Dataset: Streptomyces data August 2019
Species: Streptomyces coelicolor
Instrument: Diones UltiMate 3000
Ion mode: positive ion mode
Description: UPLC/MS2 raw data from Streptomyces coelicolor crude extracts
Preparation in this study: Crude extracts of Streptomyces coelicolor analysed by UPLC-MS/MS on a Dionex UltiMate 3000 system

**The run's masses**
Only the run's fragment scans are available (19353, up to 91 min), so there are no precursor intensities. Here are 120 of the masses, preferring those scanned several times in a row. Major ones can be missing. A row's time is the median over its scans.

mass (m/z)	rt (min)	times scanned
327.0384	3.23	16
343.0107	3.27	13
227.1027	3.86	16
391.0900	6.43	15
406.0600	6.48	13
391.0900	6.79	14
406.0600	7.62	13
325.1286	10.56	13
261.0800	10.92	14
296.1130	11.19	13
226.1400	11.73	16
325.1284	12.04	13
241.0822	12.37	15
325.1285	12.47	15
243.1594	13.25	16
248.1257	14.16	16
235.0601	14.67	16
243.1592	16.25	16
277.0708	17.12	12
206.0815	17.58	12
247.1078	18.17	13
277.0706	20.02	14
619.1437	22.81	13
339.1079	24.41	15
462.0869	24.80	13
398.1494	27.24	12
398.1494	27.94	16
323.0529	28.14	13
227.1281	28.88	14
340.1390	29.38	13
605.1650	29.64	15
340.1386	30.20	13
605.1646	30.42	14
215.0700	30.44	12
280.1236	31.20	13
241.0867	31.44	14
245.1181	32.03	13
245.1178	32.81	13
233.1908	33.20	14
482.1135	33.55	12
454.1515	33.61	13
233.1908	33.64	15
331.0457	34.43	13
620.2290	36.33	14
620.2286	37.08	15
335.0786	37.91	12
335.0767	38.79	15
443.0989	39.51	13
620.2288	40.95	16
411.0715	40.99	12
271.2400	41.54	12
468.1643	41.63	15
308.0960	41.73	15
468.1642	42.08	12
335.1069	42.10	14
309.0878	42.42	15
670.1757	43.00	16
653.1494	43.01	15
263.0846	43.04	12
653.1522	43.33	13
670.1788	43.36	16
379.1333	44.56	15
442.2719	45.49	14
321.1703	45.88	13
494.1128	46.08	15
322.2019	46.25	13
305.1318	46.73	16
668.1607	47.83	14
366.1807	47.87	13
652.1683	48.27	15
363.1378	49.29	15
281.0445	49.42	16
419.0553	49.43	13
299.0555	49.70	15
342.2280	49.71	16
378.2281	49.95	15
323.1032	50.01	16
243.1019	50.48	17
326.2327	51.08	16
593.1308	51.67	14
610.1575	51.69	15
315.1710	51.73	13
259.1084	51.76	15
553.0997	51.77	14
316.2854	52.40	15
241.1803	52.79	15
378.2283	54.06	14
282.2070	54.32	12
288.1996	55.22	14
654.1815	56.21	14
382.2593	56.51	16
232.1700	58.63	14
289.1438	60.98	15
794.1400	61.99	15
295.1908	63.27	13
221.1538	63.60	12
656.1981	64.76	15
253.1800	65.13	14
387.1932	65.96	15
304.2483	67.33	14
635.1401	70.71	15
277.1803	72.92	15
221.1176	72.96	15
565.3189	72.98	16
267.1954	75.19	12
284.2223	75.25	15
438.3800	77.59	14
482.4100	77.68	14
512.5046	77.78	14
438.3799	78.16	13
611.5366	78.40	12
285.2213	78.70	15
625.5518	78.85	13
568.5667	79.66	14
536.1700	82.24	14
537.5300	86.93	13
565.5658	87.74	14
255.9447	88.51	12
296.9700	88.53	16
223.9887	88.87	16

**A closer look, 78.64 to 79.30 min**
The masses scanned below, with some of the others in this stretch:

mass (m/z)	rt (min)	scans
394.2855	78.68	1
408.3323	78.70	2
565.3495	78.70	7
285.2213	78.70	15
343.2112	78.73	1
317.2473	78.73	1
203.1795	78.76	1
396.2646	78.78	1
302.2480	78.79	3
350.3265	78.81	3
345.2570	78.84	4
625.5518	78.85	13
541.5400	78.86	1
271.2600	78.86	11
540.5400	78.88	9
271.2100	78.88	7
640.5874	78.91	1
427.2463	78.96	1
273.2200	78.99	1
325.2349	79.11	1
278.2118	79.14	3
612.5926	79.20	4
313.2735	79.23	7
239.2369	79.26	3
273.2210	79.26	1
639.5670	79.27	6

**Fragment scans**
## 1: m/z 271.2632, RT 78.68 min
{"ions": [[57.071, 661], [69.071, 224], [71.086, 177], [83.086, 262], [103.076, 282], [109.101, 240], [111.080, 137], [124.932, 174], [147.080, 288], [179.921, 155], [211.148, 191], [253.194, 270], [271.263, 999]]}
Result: Likely formula C17H34O2 ([M+H]+, ion C17H35O2+). (p = 0.92). Class: Fatty Acyls.
Annotated peaks: 57.071 = C4H9+ | 69.071 = C5H9+ | 71.086 = C5H11+ | 83.086 = C6H11+ | 103.076 = C5H11O2+ | 109.101 = C8H13+ | 111.080 = C7H11O+ | 271.263 = C17H35O2+ precursor

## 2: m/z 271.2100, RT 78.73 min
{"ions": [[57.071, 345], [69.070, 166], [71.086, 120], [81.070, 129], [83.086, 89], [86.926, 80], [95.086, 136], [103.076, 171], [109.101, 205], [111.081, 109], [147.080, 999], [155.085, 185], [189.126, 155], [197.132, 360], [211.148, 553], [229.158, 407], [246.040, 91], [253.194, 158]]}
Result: Low-mass fragments fit 111.081 C7H11O+, 109.101 C8H13+, 95.086 C7H11+, 83.086 C6H11+, 81.070 C6H9+, 71.086 C5H11+, 69.070 C5H9+, 57.071 C4H9+. No formula scored well. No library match.

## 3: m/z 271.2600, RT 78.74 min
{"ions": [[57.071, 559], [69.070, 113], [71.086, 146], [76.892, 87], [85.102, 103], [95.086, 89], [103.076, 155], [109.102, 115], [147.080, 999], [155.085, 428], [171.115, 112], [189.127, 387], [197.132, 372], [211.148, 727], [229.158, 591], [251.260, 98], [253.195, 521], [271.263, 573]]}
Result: Low-mass fragments fit 71.086 C5H11+, 69.070 C5H9+, 57.071 C4H9+. No formula scored well. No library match.

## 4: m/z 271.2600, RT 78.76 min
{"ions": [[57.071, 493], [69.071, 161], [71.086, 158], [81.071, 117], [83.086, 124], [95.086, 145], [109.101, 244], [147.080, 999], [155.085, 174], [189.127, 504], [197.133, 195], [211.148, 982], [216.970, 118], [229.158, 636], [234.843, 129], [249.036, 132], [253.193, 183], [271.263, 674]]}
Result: Low-mass fragments fit 71.086 C5H11+, 69.071 C5H9+, 57.071 C4H9+. No formula scored well. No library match.

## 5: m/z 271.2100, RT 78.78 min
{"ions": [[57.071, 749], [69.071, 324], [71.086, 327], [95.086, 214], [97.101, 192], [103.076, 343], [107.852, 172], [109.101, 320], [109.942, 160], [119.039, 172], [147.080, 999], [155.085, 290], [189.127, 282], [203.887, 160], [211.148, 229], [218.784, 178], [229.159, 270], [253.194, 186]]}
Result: Low-mass fragments fit 109.101 C8H13+, 97.101 C7H13+, 95.086 C7H11+, 71.086 C5H11+, 69.071 C5H9+. No formula scored well. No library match.

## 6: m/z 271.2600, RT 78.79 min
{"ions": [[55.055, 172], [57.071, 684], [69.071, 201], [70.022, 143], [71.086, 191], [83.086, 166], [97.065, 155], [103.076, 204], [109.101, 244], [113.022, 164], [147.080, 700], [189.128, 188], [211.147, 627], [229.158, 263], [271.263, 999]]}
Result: Low-mass fragments fit 71.086 C5H11+, 55.055 C4H7+. No formula scored well. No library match.

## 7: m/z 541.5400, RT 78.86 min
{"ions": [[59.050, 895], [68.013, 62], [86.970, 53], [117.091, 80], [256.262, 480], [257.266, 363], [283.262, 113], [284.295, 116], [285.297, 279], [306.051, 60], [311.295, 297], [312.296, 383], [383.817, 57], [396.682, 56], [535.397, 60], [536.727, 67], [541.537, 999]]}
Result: Tentative composition C34H70NO3+. The selected precursor is its M+1 isotope peak. (p = 0.64)

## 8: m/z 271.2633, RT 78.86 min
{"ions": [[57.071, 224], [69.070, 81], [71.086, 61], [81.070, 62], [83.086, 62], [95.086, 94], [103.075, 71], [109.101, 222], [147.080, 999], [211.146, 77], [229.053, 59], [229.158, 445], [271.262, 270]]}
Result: Likely formula C17H34O2 ([M+H]+, ion C17H35O2+).

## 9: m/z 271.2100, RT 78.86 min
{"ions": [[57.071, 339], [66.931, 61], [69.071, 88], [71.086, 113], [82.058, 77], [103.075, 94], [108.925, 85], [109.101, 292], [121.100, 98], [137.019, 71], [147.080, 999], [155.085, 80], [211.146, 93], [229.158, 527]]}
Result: Low-mass fragments fit 109.101 C8H13+, 71.086 C5H11+, 69.071 C5H9+, 57.071 C4H9+. No formula scored well. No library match.

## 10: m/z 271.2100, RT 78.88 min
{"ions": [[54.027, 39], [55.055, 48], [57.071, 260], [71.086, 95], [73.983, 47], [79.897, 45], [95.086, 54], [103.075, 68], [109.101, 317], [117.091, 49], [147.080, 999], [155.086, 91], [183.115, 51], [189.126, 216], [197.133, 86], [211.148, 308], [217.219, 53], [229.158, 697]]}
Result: Low-mass fragments fit 109.101 C8H13+, 95.086 C7H11+, 71.086 C5H11+, 57.071 C4H9+. No formula scored well. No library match.

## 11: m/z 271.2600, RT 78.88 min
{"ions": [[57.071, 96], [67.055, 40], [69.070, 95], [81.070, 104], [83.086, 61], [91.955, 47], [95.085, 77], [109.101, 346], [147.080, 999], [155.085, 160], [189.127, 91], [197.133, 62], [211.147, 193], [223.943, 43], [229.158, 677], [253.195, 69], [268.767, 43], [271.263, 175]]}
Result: Low-mass fragments fit 69.070 C5H9+, 57.071 C4H9+. No formula scored well. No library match.

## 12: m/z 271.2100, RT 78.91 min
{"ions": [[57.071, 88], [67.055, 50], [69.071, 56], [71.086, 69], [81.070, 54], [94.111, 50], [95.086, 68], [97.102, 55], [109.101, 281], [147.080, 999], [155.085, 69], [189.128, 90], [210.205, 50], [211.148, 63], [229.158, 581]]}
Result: Low-mass fragments fit 109.101 C8H13+, 97.102 C7H13+, 95.086 C7H11+, 81.070 C6H9+, 71.086 C5H11+, 69.071 C5H9+. No formula scored well. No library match.

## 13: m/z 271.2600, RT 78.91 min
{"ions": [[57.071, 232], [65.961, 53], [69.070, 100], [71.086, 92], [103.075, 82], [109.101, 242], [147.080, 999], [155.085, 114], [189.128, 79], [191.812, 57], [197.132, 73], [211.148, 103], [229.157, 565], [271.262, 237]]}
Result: Low-mass fragments fit 71.086 C5H11+, 69.070 C5H9+. No formula scored well. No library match.

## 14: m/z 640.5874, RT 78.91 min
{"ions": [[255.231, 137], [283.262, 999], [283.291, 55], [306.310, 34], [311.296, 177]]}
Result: Tentative composition C39H78NO5+.
Annotated peaks: 255.231 = C16H31O2+ | 283.262 = C18H35O2+ | 311.296 = C20H39O2+

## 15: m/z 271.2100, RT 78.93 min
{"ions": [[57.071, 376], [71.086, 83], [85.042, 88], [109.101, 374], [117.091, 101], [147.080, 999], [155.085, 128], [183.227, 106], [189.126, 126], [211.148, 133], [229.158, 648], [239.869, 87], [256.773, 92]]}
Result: Low-mass fragments fit 109.101 C8H13+, 71.086 C5H11+, 57.071 C4H9+. No formula scored well. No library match.

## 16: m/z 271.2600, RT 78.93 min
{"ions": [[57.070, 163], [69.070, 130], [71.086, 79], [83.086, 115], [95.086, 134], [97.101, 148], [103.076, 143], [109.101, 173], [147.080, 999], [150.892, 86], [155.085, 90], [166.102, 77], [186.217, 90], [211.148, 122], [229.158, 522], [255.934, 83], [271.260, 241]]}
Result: Low-mass fragments fit 71.086 C5H11+, 69.070 C5H9+, 57.070 C4H9+. No formula scored well. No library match.

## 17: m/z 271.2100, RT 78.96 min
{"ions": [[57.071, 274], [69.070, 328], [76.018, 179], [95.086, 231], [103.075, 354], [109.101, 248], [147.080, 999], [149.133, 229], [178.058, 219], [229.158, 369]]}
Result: Low-mass fragments fit 109.101 C8H13+, 95.086 C7H11+, 69.070 C5H9+, 57.071 C4H9+. No formula scored well. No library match.

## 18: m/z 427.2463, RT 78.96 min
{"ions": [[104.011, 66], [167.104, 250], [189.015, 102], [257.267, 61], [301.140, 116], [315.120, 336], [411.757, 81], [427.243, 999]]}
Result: Likely formula C24H36O5 ([M+Na]+, ion C24H36NaO5+). (p = 0.95). Class: Benzene and substituted derivatives.
Annotated peaks: 167.104 = C8H16NaO2+ | 189.015 = C8H6NaO4+ | 301.140 = C16H22NaO4+ | 315.120 = C16H20NaO5+ | 427.243 = C24H36NaO5+ precursor
Ranked candidates for C24H36O5 [M+Na]+: CCCCC(CC)COC(=O)c1ccccc1C(=O)OCC(CC)CCC(C)=O (in silico) 0.08 | 2-O-octanoyl 1-O-octyl benzene-1,2-dicarboxylate, CCCCCCCCOC(=O)c1ccccc1C(=O)OC(=O)CCCCCCC 0.05 | not listed 0.87

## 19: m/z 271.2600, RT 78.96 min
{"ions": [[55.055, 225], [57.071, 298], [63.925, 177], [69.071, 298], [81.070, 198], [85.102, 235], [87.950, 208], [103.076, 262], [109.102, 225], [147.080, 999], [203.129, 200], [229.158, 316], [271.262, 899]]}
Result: Low-mass fragments fit 57.071 C4H9+, 55.055 C4H7+. No formula scored well. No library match.

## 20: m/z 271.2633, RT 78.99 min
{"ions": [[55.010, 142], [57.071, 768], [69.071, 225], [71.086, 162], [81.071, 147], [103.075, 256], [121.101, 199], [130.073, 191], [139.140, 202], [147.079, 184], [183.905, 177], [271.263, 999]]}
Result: [M+H]+ of C17H34O2; a weak lead is Methyl hexadecanoate, CCCCCCCCCCCCCCCC(=O)OC or something close to it. (p = 0.52). Class: Fatty Acyls.
Annotated peaks: 57.071 = C4H9+ | 69.071 = C5H9+ | 71.086 = C5H11+ | 103.075 = C5H11O2+ | 121.101 = C9H13+ | 271.263 = C17H35O2+ precursor

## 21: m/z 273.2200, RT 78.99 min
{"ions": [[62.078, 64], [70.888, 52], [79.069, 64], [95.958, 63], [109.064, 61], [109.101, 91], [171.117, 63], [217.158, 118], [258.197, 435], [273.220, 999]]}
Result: Tentative composition C19H29O+. This scan alone may not settle the call. (p = 0.75).
Annotated peaks: 109.064 = C7H9O+ | 109.101 = C8H13+ | 171.117 = C13H15+ | 217.158 = C15H21O+ (C4H8 lost) | 258.197 = C18H26O+• | 273.220 = C19H29O+ precursor

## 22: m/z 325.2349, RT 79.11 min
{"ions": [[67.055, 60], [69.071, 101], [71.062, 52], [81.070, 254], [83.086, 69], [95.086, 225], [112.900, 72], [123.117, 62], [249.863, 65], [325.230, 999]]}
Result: Low-mass fragments fit 123.117 C9H15+, 95.086 C7H11+, 83.086 C6H11+, 81.070 C6H9+, 69.071 C5H9+, 67.055 C5H7+. Ranked ion formulas (unconfirmed): C17H34NaO4+ 0.10. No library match.

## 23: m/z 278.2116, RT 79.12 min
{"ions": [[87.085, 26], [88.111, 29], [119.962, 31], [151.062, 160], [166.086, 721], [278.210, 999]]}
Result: [M+H]+ of C17H27NO2; best candidate, uncertain: 2-Ethylhexyl 4-(dimethylamino)benzoate, CCCCC(CC)COC(=O)c1ccc(N(C)C)cc1. (p = 0.60). Class: Benzene and substituted derivatives.
Annotated peaks: 151.062 = C8H9NO2+• | 166.086 = C9H12NO2+ | 278.210 = C17H28NO2+ precursor
Ranked candidates for C17H27NO2 [M+H]+: 2-Ethylhexyl 4-(dimethylamino)benzoate, CCCCC(CC)COC(=O)c1ccc(N(C)C)cc1 0.60 | Terbucarb, CNC(=O)Oc1c(C(C)(C)C)cc(C)cc1C(C)(C)C 0.23 | octyl 4-(dimethylamino)benzoate, CCCCCCCCOC(=O)c1ccc(N(C)C)cc1 0.04 | not listed 0.13

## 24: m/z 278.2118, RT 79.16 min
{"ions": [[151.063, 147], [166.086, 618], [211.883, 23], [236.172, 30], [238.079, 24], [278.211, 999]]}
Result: [M+H]+ of C17H27NO2; best candidate, uncertain: 2-Ethylhexyl 4-(dimethylamino)benzoate, CCCCC(CC)COC(=O)c1ccc(N(C)C)cc1. (p = 0.60).
Annotated peaks: 151.063 = C8H9NO2+• | 166.086 = C9H12NO2+ | 278.211 = C17H28NO2+ precursor
Ranked candidates for C17H27NO2 [M+H]+: 2-Ethylhexyl 4-(dimethylamino)benzoate, CCCCC(CC)COC(=O)c1ccc(N(C)C)cc1 0.60 | Terbucarb, CNC(=O)Oc1c(C(C)(C)C)cc(C)cc1C(C)(C)C 0.22 | octyl 4-(dimethylamino)benzoate, CCCCCCCCOC(=O)c1ccc(N(C)C)cc1 0.04 | not listed 0.14

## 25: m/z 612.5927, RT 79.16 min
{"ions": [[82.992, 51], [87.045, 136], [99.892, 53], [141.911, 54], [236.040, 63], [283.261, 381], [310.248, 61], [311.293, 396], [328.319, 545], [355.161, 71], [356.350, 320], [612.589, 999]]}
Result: Ranked ion formulas (unconfirmed): C38H78NO4+ 0.86. If C38H78NO4+: fragments: 356.350 C22H46NO2+, 328.319 C20H42NO2+, 311.293 C20H39O2+, 283.261 C18H35O2+, 87.045 C4H7O2+. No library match.

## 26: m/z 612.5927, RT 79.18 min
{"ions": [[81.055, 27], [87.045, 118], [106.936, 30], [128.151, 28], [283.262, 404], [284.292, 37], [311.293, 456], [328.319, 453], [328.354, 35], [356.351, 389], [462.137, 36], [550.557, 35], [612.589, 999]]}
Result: Precursor ion composition C38H78NO4+; no structure assigned.
Annotated peaks: 87.045 = C4H7O2+ | 283.262 = C18H35O2+ | 311.293 = C20H39O2+ | 328.319 = C20H42NO2+ | 356.351 = C22H46NO2+ | 550.557 = C36H72NO2+ (C2H6O2 lost) | 612.589 = C38H78NO4+ precursor

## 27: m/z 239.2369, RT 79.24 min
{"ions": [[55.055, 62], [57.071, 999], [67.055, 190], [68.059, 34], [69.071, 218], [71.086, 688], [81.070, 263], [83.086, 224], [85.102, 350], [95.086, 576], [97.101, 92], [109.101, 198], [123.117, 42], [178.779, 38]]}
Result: The ion is C16H31O+. (p = 1.00). Class: Fatty Acyls.
Annotated peaks: 55.055 = C4H7+ | 57.071 = C4H9+ | 67.055 = C5H7+ | 69.071 = C5H9+ | 71.086 = C5H11+ | 81.070 = C6H9+ | 83.086 = C6H11+ | 85.102 = C6H13+ | 95.086 = C7H11+ | 97.101 = C7H13+ | 109.101 = C8H13+ | 123.117 = C9H15+

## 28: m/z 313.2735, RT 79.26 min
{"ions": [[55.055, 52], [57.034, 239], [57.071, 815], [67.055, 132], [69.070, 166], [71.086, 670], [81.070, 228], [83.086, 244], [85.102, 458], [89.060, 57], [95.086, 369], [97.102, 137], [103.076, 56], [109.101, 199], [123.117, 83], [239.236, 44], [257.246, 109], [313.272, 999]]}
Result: The ion is C19H37O3+. (p = 1.00). Class: Glycerolipids.
Annotated peaks: 55.055 = C4H7+ | 57.034 = C3H5O+ | 57.071 = C4H9+ | 67.055 = C5H7+ | 69.070 = C5H9+ | 71.086 = C5H11+ | 81.070 = C6H9+ | 83.086 = C6H11+ | 85.102 = C6H13+ | 95.086 = C7H11+ | 97.102 = C7H13+ | 103.076 = C5H11O2+ | 109.101 = C8H13+ | 123.117 = C9H15+ | 239.236 = C16H31O+ (C3H6O2 lost) | 257.246 = C16H33O2+ (C3H4O lost) | 313.272 = C19H37O3+ precursor

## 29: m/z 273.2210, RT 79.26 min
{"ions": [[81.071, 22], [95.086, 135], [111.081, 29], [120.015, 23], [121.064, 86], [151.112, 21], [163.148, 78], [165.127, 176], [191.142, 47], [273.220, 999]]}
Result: Likely formula C19H28O ([M+H]+, ion C19H29O+). (p = 0.82).
Annotated peaks: 81.071 = C6H9+ | 95.086 = C7H11+ | 111.081 = C7H11O+ | 121.064 = C8H9O+ | 151.112 = C10H15O+ | 163.148 = C12H19+ | 165.127 = C11H17O+ | 191.142 = C13H19O+ (C6H10 lost) | 273.220 = C19H29O+ precursor

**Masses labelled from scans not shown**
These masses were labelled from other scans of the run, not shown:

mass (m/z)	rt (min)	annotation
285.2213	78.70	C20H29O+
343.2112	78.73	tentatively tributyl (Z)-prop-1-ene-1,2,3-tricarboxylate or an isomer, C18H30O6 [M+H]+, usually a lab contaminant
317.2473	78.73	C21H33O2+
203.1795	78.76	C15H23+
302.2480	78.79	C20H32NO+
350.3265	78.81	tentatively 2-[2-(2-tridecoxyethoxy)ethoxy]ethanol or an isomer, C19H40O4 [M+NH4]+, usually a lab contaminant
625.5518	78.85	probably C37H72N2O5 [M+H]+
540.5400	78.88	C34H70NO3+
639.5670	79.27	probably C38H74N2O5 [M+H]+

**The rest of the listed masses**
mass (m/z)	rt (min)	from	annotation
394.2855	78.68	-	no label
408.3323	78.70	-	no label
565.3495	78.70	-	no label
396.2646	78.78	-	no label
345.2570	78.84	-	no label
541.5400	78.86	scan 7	perhaps an isotope peak of C34H70NO3+
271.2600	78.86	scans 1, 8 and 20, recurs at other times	tentatively Methyl hexadecanoate or an isomer, C17H34O2 [M+H]+ (perhaps background, or a peak's tail)
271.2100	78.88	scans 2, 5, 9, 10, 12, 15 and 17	no label
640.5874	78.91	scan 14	tentatively C39H78NO5+
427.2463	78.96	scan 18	probably C24H36O5 [M+Na]+
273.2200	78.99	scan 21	tentatively C19H29O+
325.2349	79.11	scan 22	no label
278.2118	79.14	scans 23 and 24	tentatively 2-Ethylhexyl 4-(dimethylamino)benzoate, C17H27NO2 [M+H]+
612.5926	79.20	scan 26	C38H78NO4+
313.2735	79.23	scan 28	C19H37O3+
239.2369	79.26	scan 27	C16H31O+
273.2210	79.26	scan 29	probably C19H28O [M+H]+